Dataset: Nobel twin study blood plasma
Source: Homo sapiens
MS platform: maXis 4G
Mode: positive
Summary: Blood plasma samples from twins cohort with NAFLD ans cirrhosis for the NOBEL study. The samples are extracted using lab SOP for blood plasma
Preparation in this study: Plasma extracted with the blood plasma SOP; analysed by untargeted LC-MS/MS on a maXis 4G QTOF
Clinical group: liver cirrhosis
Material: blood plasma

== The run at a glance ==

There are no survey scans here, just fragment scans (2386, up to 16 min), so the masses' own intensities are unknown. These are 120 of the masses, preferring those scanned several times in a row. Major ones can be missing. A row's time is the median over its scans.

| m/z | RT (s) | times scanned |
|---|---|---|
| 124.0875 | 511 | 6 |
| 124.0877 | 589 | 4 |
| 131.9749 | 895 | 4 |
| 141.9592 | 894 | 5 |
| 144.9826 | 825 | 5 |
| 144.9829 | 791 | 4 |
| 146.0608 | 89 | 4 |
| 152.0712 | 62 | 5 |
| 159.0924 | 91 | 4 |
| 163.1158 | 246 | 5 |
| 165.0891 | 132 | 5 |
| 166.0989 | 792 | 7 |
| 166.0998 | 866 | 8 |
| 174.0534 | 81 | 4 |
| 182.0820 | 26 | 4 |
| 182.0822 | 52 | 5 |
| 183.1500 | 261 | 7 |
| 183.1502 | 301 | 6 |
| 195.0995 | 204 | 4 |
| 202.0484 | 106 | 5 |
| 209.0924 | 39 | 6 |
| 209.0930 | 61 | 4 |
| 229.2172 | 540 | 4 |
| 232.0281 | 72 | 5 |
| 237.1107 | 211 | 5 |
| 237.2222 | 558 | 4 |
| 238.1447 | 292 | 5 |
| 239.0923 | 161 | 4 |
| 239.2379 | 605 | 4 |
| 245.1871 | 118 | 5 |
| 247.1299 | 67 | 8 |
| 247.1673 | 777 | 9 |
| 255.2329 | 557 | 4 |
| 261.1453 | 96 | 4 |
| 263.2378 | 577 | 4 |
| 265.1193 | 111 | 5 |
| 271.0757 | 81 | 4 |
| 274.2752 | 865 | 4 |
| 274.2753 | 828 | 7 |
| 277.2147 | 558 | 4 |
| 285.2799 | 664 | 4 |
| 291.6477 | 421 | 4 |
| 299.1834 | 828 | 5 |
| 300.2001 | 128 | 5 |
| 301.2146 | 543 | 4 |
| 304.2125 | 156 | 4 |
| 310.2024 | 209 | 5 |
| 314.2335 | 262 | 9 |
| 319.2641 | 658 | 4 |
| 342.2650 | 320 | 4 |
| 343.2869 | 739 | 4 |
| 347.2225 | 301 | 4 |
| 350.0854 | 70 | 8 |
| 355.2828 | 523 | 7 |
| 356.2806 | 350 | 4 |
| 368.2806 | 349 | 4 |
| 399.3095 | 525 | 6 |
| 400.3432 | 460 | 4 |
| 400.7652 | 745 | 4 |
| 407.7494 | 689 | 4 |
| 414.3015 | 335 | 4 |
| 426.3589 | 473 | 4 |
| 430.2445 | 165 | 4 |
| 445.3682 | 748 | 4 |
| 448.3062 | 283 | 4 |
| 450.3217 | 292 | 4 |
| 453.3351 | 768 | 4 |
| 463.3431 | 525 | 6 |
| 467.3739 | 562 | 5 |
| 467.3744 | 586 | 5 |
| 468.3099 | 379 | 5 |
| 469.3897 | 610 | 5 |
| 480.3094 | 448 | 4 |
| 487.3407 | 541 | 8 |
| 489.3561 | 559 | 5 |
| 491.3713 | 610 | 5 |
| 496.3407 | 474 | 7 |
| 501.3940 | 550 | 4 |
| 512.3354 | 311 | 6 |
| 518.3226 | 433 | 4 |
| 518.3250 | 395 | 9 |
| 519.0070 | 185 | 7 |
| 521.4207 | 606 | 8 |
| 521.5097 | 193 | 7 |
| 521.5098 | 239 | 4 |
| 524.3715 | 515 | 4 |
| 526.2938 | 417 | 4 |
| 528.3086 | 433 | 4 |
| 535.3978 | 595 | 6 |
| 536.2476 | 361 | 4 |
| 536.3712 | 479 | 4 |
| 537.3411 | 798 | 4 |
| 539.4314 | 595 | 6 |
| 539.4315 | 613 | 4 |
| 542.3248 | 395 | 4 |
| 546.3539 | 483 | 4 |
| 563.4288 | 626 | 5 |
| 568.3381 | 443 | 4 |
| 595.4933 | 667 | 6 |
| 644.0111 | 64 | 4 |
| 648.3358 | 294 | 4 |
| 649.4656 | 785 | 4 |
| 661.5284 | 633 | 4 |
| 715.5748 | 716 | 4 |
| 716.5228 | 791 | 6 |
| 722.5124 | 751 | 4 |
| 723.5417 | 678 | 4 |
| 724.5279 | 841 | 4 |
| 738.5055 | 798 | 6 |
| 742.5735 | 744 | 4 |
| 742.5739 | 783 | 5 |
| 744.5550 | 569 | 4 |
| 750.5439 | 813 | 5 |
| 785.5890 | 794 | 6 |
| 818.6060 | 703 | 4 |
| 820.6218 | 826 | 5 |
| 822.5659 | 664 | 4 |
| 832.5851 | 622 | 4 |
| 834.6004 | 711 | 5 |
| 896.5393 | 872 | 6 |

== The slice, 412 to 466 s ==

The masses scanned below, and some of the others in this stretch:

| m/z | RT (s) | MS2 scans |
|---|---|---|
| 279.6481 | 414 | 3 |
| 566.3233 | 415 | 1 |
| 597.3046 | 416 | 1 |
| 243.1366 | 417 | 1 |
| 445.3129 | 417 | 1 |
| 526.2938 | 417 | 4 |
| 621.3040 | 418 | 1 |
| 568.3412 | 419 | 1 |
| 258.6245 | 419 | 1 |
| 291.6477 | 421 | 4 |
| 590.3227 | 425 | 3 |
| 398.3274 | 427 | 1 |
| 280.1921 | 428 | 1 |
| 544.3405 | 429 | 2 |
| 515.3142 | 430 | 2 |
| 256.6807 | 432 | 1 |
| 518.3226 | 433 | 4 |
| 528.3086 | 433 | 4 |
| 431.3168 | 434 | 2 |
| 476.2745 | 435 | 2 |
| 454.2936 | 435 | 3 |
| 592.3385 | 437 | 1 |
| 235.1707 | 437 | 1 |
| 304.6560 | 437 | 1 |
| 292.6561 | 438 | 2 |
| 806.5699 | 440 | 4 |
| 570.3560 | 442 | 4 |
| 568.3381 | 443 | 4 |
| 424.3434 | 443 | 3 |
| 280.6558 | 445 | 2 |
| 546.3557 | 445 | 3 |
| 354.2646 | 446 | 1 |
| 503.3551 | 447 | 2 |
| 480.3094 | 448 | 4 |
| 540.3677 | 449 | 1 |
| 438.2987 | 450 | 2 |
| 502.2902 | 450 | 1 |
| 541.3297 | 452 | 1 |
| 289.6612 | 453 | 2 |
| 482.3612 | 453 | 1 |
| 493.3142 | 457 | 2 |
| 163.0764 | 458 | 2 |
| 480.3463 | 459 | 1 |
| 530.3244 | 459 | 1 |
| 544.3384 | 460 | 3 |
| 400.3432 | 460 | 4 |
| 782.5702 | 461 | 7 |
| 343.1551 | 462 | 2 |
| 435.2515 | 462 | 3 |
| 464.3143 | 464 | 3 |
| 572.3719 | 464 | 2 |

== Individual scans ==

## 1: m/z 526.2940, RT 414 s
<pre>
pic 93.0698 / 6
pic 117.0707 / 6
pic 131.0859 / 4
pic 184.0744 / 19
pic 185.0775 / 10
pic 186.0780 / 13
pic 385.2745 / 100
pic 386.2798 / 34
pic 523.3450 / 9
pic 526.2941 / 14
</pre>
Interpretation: Composition C27H45NO7P+; not identified further. Class: Glycerophospholipids.
Peaks:
- 93.0698 C7H9+
- 117.0707 C9H9+
- 131.0859 C10H11+
- 184.0744 C5H15NO4P+
- 385.2745 C25H37O3+
- 526.2941 C27H45NO7P+ precursor

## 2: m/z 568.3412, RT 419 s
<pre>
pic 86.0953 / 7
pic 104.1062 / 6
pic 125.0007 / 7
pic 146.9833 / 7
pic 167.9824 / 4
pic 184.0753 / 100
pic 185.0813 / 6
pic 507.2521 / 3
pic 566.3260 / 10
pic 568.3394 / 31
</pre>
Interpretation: Composition C30H51NO7P+; not identified further.
Peaks:
- 125.0007 C2H6O4P+
- 184.0753 C12H10NO+
- 568.3394 C30H51NO7P+ precursor

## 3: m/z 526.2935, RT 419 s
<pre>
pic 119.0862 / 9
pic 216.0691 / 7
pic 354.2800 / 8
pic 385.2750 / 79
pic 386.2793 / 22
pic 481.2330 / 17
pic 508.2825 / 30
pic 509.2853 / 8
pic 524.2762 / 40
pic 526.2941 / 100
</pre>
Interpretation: Composition C27H45NO7P+; not identified further.
Peaks:
- 119.0862 C9H11+
- 385.2750 C25H37O3+
- 508.2825 C27H43NO6P+ loss of H2O
- 526.2941 C27H45NO7P+ precursor

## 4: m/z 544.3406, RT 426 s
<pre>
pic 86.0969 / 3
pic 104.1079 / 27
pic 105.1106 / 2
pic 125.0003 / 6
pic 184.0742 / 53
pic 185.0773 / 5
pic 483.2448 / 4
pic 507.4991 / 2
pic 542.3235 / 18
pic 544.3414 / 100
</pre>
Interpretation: Fragments are those of a lysophosphatidylcholine. Mass fits LPC 20:4, C28H50NO7P, as [M+H]+. Double-bond position and branching are not determined.
Peaks:
- 86.0969 C5H12N+
- 104.1079 C5H14NO+
- 125.0003 C2H6O4P+
- 184.0742 C5H15NO4P+
- 544.3414 C28H51NO7P+ precursor

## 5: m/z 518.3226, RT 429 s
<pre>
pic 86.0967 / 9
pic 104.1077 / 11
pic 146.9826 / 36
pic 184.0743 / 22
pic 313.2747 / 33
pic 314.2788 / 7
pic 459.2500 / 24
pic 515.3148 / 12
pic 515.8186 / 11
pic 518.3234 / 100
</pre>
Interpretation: C24H50NO7P, [M+Na]+: LPC 16:0 or an isomer (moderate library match). Branching and the place of the chain on the backbone are not determined.
Peaks:
- 86.0967 C5H12N+
- 104.1077 C5H14NO+
- 146.9826 C2H5NaO4P+
- 313.2747 C19H37O3+
- 459.2500 C21H41NaO7P+ loss of C3H9N

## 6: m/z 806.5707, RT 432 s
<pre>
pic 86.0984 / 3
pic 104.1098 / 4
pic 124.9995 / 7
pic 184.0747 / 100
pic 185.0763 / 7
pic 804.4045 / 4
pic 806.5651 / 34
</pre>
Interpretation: Fragments are those of a phosphatidylcholine. Mass fits PC 38:6, C46H80NO8P, as [M+H]+. Only the total of carbons and double bonds is known.
Peaks:
- 124.9995 C2H6O4P+
- 184.0747 C5H15NO4P+
- 806.5651 C46H81NO8P+ precursor

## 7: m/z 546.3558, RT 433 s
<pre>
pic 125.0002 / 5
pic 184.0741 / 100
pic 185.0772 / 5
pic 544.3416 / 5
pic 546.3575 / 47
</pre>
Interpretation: lysophosphatidylcholine; LPC 20:3; C28H52NO7P; [M+H]+. The chain is known only by its carbons and double bonds.
Peaks:
- 125.0002 C2H6O4P+
- 184.0741 C5H15NO4P+
- 546.3575 C28H53NO7P+ precursor

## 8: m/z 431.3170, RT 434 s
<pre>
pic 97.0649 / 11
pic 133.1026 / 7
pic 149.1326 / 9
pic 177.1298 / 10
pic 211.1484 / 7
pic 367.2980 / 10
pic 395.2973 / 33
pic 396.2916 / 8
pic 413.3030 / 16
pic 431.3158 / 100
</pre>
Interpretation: Composition C27H43O4+; not identified further.
Peaks:
- 97.0649 C6H9O+
- 133.1026 C10H13+
- 149.1326 C11H17+
- 211.1484 C16H19+
- 395.2973 C27H39O2+ loss of 2 H2O
- 431.3158 C27H43O4+ precursor

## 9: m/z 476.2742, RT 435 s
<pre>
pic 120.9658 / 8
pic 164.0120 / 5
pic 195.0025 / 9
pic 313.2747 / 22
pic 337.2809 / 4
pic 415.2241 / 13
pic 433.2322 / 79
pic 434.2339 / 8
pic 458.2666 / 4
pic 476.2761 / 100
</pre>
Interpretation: [M+Na]+ of C21H44NO7P. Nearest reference: LPE 16:0; the fit is partial.
Peaks:
- 195.0025 C3H9NaO6P+
- 313.2747 C19H37O3+
- 415.2241 C19H37NaO6P+ loss of C2H7NO
- 433.2322 C19H39NaO7P+ loss of C2H5N
- 458.2666 C21H42NNaO6P+ loss of H2O
- 476.2761 C21H44NNaO7P+ precursor

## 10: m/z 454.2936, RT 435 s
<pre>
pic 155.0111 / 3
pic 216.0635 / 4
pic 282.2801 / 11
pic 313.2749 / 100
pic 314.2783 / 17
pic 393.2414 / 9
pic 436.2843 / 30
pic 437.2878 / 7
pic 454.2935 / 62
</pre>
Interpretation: Elutes with scan 9, and together they fit one molecule, C21H44NO7P, as [M+Na]+ there and [M+H]+ here. [M+H]+ of LPE 16:0, C21H44NO7P (rule-based lipid annotation).
Peaks:
- 216.0635 C5H15NO6P+
- 282.2801 C18H36NO+
- 313.2749 C19H37O3+
- 393.2414 C19H38O6P+ loss of C2H7NO
- 436.2843 C21H43NO6P+ loss of H2O
- 454.2935 C21H45NO7P+ precursor

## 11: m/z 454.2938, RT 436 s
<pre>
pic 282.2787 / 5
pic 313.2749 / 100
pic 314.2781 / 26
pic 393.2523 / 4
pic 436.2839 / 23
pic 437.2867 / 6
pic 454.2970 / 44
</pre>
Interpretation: Appears at about the same time as scan 9, and the two masses fit one molecule, C21H44NO7P, as [M+Na]+ there and [M+H]+ here. Level 3: LPE 16:0 | C21H44NO7P | [M+H]+.
Peaks:
- 282.2787 C18H36NO+
- 313.2749 C19H37O3+
- 436.2839 C21H43NO6P+ loss of H2O
- 454.2970 C21H45NO7P+ precursor

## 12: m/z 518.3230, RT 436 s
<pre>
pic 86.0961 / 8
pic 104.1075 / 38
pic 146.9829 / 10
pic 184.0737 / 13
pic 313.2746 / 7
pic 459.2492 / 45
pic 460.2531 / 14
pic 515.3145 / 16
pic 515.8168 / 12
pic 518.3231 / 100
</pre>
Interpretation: A weak lead: LPC 16:0, C24H50NO7P, [M+Na]+.
Peaks:
- 86.0961 C5H12N+
- 104.1075 C5H14NO+
- 146.9829 C2H5NaO4P+
- 313.2746 C19H37O3+
- 459.2492 C21H41NaO7P+ loss of C3H9N
- 518.3231 C24H50NNaO7P+ precursor

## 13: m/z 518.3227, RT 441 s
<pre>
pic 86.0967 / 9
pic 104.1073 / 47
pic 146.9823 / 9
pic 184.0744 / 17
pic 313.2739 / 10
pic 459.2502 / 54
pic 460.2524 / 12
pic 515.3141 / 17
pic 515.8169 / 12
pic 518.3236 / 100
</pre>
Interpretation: Level 3: C24H50NO7P | [M+Na]+ | LPC 16:0 or isomer. Branching and the place of the chain on the backbone are not determined.
Peaks:
- 86.0967 C5H12N+
- 104.1073 C5H14NO+
- 146.9823 C2H5NaO4P+
- 313.2739 C19H37O3+
- 459.2502 C21H41NaO7P+ loss of C3H9N
- 518.3236 C24H50NNaO7P+ precursor

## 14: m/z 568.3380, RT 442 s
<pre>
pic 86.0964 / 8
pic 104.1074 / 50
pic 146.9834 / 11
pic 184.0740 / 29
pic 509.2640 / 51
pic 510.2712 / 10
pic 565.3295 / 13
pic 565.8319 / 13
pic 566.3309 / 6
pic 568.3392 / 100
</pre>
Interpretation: Appears at about the same time as scan 7, and together they fit one molecule, C28H52NO7P, as [M+H]+ there and [M+Na]+ here. So this ion is probably C28H52NNaO7P+.
Peaks:
- 86.0964 C5H12N+
- 104.1074 C5H14NO+
- 509.2640 C25H43NaO7P+ loss of C3H9N
- 510.2712 C25H44NaO7P+•
- 568.3392 C28H52NNaO7P+ precursor

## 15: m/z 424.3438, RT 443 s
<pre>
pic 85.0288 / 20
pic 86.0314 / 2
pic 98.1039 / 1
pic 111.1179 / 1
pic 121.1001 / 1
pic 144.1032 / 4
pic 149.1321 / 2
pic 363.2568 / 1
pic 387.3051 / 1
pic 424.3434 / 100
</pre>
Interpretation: Composition C25H46NO4+; not identified further. This scan alone may not settle the call.
Peaks:
- 85.0288 C4H5O2+
- 111.1179 C8H15+
- 144.1032 C7H14NO2+
- 149.1321 C11H17+
- 424.3434 C25H46NO4+ precursor

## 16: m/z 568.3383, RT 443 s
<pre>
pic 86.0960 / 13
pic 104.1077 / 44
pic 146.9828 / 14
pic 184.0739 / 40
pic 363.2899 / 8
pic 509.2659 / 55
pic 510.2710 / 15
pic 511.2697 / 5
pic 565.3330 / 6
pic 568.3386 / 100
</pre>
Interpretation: Elutes with scan 7, and together they fit one molecule, C28H52NO7P, as [M+H]+ there and [M+Na]+ here. So this ion is probably C28H52NNaO7P+.
Peaks:
- 86.0960 C5H12N+
- 104.1077 C5H14NO+
- 146.9828 C2H5NaO4P+
- 509.2659 C25H43NaO7P+ loss of C3H9N
- 568.3386 C28H52NNaO7P+ precursor

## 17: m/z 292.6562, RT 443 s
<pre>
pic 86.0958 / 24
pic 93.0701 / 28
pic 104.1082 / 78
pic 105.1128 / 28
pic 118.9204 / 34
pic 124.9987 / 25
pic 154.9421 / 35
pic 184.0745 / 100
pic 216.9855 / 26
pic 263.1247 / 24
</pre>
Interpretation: Fragments with one fitting formula: 86.0958 C5H12N+.

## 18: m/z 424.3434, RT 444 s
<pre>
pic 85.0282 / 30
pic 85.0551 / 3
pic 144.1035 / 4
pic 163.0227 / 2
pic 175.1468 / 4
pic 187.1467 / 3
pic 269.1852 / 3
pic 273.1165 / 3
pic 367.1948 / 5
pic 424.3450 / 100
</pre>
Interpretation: Composition C25H46NO4+; not identified further.
Peaks:
- 85.0282 C4H5O2+
- 424.3450 C25H46NO4+ precursor

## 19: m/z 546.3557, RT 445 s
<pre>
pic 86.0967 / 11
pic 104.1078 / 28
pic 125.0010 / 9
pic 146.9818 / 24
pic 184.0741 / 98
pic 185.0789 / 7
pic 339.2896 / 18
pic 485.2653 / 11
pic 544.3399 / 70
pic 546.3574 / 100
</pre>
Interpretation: Likely the lipid LPC 20:3 (C28H52NO7P, [M+H]+).
Peaks:
- 86.0967 C5H12N+
- 104.1078 C5H14NO+
- 125.0010 C2H6O4P+
- 184.0741 C5H15NO4P+
- 339.2896 C21H39O3+
- 546.3574 C28H53NO7P+ precursor

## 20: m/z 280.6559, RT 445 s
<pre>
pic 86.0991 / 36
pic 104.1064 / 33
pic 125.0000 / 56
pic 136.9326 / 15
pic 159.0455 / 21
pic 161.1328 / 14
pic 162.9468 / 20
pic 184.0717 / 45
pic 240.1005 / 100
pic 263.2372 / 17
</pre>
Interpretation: Likely inorganic or metal-containing ion. This scan alone may not settle the call.

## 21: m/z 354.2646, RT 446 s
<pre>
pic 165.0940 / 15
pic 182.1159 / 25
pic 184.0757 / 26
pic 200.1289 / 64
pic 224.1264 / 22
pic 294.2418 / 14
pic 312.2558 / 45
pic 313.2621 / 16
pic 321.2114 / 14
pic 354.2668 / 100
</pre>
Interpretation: Candidate ion formulas, none certain: C20H36NO4+, score 0.26. Precursor loses C2H2O to 312.2558.

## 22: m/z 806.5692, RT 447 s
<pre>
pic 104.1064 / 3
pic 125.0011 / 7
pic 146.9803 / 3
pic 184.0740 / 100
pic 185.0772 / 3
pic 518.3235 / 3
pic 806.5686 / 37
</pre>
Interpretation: Likely formula C46H80NO8P ([M+H]+, ion C46H81NO8P+).
Peaks:
- 125.0011 C2H6O4P+
- 184.0740 C5H15NO4P+
- 806.5686 C46H81NO8P+ precursor

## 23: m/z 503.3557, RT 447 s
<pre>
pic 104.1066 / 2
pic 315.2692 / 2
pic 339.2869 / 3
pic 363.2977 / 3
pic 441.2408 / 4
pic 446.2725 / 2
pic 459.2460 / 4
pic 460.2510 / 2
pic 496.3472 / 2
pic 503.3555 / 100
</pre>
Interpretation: Fragments with one fitting formula: 104.1066 C5H14NO+. Often a marker: 104.1066 (choline); isomers are possible.

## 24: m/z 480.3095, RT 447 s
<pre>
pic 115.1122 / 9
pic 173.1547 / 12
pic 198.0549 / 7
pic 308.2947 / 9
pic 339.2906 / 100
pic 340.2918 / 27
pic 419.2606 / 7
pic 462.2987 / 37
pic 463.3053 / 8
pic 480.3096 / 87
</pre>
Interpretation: Fragments are those of a lysophosphatidylethanolamine. Mass fits LPE 18:1, C23H46NO7P, as [M+H]+. The chain is known only by its carbons and double bonds.
Peaks:
- 115.1122 C7H15O+
- 173.1547 C10H21O2+
- 308.2947 C20H38NO+
- 339.2906 C21H39O3+
- 462.2987 C23H45NO6P+ loss of H2O
- 480.3096 C23H47NO7P+ precursor

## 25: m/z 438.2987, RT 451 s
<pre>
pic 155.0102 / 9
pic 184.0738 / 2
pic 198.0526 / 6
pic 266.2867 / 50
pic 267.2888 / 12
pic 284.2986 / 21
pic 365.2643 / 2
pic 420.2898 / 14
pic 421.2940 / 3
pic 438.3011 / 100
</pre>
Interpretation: Composition C21H45NO6P+; not identified further. This scan alone may not settle the call.

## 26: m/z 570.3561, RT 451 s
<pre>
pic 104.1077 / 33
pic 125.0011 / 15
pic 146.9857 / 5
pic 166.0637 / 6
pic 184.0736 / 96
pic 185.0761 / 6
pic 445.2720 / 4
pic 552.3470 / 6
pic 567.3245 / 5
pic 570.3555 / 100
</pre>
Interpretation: Likely the lipid LPC 22:5 (C30H52NO7P, [M+H]+).
Peaks:
- 104.1077 C5H14NO+
- 125.0011 C2H6O4P+
- 146.9857 C4H4O4P+
- 166.0637 C5H13NO3P+
- 184.0736 C5H15NO4P+
- 552.3470 C30H51NO6P+ loss of H2O
- 570.3555 C30H53NO7P+ precursor

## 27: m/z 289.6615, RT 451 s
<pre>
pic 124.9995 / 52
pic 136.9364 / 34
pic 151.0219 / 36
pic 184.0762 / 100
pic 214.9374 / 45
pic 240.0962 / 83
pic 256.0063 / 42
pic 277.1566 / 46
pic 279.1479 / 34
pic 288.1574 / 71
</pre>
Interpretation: Unassigned.

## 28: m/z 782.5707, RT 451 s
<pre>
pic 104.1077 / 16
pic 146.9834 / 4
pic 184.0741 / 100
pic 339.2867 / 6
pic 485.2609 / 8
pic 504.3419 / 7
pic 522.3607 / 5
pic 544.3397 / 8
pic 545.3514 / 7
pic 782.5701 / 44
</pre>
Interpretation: Likely the lipid PC 36:4 (C44H80NO8P, [M+H]+).
Peaks:
- 104.1077 C5H14NO+
- 184.0741 C5H15NO4P+
- 544.3397 C28H51NO7P+
- 782.5701 C44H81NO8P+ precursor

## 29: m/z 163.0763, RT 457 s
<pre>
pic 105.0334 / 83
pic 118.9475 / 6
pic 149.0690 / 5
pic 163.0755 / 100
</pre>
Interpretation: Likely formula C10H10O2 ([M+H]+, ion C10H11O2+).
Peaks:
- 105.0334 C7H5O+ loss of C3H6O
- 163.0755 C10H11O2+ precursor
Chance of each structure for C10H10O2 [M+H]+:
- Allyl benzoate, C=CCOC(=O)c1ccccc1 0.33
- Benzoylacetone, CC(=O)CC(=O)c1ccccc1 0.04
- not listed 0.63

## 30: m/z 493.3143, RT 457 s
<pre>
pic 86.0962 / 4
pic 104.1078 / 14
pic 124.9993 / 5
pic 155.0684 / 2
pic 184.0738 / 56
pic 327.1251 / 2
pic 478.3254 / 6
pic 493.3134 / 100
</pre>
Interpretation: Fragments with one fitting formula: 104.1078 C5H14NO+, 86.0962 C5H12N+. Often a marker: 104.1078 (choline); isomers are possible.

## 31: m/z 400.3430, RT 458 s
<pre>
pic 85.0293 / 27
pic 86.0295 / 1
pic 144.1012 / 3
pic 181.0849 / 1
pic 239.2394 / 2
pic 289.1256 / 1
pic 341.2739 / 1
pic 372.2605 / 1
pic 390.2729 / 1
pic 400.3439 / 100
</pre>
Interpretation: Composition C23H46NO4+; not identified further.
Peaks:
- 85.0293 C4H5O2+
- 400.3439 C23H46NO4+ precursor

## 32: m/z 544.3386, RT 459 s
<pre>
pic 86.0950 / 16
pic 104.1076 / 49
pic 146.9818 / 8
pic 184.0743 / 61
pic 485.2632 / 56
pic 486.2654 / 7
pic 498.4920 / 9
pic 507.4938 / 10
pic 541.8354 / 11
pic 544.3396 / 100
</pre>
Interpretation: Ion formula probably C26H52NNaO7P+.
Peaks:
- 104.1076 C5H14NO+
- 146.9818 C2H5NaO4P+
- 485.2632 C23H43NaO7P+ loss of C3H9N
- 544.3396 C26H52NNaO7P+ precursor

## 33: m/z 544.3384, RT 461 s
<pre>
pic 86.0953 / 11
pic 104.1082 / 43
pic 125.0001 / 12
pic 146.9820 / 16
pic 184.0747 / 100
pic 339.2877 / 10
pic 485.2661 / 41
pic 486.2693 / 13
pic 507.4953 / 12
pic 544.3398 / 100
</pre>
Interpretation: Ion formula probably C26H52NNaO7P+. Class: Glycerophospholipids.
Peaks:
- 104.1082 C5H14NO+
- 146.9820 C2H5NaO4P+
- 339.2877 C19H40NaO3+
- 485.2661 C23H43NaO7P+ loss of C3H9N
- 544.3398 C26H52NNaO7P+ precursor

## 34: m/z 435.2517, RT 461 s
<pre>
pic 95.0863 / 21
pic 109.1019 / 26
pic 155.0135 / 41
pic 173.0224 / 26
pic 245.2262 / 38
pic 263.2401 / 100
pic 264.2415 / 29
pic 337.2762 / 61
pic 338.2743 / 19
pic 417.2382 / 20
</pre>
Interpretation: Composition C21H40O7P+; not identified further.
Peaks:
- 95.0863 C7H11+
- 109.1019 C8H13+
- 173.0224 C3H10O6P+
- 245.2262 C18H29+
- 337.2762 C21H37O3+ loss of H3PO4

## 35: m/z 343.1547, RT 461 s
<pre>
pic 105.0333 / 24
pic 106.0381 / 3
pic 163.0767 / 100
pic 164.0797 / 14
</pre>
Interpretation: Composition C20H23O5+; not identified further. This scan alone may not settle the call.
Peaks:
- 105.0333 C7H5O+
- 163.0767 C10H11O2+

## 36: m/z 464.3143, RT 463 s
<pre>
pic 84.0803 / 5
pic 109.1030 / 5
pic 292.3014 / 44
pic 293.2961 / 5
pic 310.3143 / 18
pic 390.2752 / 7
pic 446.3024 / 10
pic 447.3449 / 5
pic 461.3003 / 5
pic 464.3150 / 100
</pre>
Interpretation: A weak lead: LPE O-18:2, C23H46NO6P, [M+H]+.
Peaks:
- 84.0803 C5H10N+
- 292.3014 C20H38N+
- 446.3024 C23H45NO5P+ loss of H2O
- 464.3150 C23H47NO6P+ precursor

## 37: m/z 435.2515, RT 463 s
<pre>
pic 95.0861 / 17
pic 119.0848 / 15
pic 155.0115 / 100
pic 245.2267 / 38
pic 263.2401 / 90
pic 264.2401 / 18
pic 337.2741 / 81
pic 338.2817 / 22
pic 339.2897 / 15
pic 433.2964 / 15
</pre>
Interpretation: A weak lead: LPA 18:2, C21H39O7P, [M+H]+.
Peaks:
- 95.0861 C7H11+
- 155.0115 C3H8O5P+
- 245.2267 C18H29+
- 337.2741 C21H37O3+ loss of H3PO4
- 339.2897 C21H39O3+ loss of HO4P

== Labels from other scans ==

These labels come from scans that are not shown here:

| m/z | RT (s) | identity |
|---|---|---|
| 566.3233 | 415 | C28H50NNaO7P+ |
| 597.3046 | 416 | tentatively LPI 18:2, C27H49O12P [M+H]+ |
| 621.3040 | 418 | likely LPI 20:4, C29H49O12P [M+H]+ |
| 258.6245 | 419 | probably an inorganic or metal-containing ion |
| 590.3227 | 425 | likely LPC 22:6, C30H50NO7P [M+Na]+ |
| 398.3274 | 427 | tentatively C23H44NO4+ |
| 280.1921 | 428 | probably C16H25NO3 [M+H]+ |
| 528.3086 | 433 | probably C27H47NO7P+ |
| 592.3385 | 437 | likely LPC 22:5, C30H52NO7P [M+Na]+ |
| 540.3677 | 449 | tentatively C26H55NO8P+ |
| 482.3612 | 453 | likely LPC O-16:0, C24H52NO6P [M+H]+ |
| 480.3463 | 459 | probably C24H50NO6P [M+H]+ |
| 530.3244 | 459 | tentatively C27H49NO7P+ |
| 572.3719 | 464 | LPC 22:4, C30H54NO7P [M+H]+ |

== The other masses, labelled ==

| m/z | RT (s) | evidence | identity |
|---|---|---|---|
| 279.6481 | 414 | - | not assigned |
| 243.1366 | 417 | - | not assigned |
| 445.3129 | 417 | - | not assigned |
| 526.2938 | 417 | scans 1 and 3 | C27H45NO7P+ |
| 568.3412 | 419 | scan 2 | C30H51NO7P+ |
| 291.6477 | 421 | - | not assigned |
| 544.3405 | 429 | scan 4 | LPC 20:4, C28H50NO7P [M+H]+ |
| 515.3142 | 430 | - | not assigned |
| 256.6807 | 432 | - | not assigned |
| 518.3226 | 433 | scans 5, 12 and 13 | tentatively LPC 16:0 or an isomer, C24H50NO7P [M+Na]+ |
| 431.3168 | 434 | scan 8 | C27H43O4+ |
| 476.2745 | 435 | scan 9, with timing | probably [M+Na]+ of the molecule that gives 454.2936 (LPE 16:0) |
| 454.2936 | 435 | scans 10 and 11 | LPE 16:0, C21H44NO7P [M+H]+ |
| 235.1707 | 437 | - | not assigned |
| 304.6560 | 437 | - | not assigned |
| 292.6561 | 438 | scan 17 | not assigned |
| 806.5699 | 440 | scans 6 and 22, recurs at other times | PC 38:6, C46H80NO8P [M+H]+ (perhaps background, or a peak's tail) |
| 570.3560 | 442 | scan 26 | likely LPC 22:5, C30H52NO7P [M+H]+ |
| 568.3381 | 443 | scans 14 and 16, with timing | probably [M+Na]+ of the molecule that gives 546.3557 (LPC 20:3) |
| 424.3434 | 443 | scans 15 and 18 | probably C25H46NO4+ |
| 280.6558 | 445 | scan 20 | probably an inorganic or metal-containing ion |
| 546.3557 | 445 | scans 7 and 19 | LPC 20:3, C28H52NO7P [M+H]+ |
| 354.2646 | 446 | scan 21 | not assigned |
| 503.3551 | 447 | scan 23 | not assigned |
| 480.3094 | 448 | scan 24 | LPE 18:1, C23H46NO7P [M+H]+ |
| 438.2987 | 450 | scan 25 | probably C21H45NO6P+ |
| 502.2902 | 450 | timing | probably [M+Na]+ of the molecule that gives 480.3094 (LPE 18:1) |
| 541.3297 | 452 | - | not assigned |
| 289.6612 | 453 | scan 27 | not assigned |
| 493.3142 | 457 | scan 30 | not assigned |
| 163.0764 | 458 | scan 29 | probably C10H10O2 [M+H]+ |
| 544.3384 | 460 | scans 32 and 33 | tentatively C26H52NNaO7P+ |
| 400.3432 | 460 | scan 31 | C23H46NO4+ |
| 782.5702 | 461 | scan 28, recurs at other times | likely PC 36:4, C44H80NO8P [M+H]+ (perhaps background, or a peak's tail) |
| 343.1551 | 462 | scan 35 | probably C20H23O5+ |
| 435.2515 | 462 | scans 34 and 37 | tentatively LPA 18:2, C21H39O7P [M+H]+ |
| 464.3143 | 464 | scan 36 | tentatively LPE O-18:2, C23H46NO6P [M+H]+ |

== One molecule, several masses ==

- At 435 s, 2 masses probably come from one molecule, LPE 16:0 (C21H44NO7P): 454.2936 [M+H]+ and 476.2745 [M+Na]+.
- At 445 s, 2 masses probably come from one molecule, LPC 20:3 (C28H52NO7P): 546.3557 [M+H]+ and 568.3381 [M+Na]+.
- At 448 s, 2 masses probably come from one molecule, LPE 18:1 (C23H46NO7P): 480.3094 [M+H]+ and 502.2902 [M+Na]+.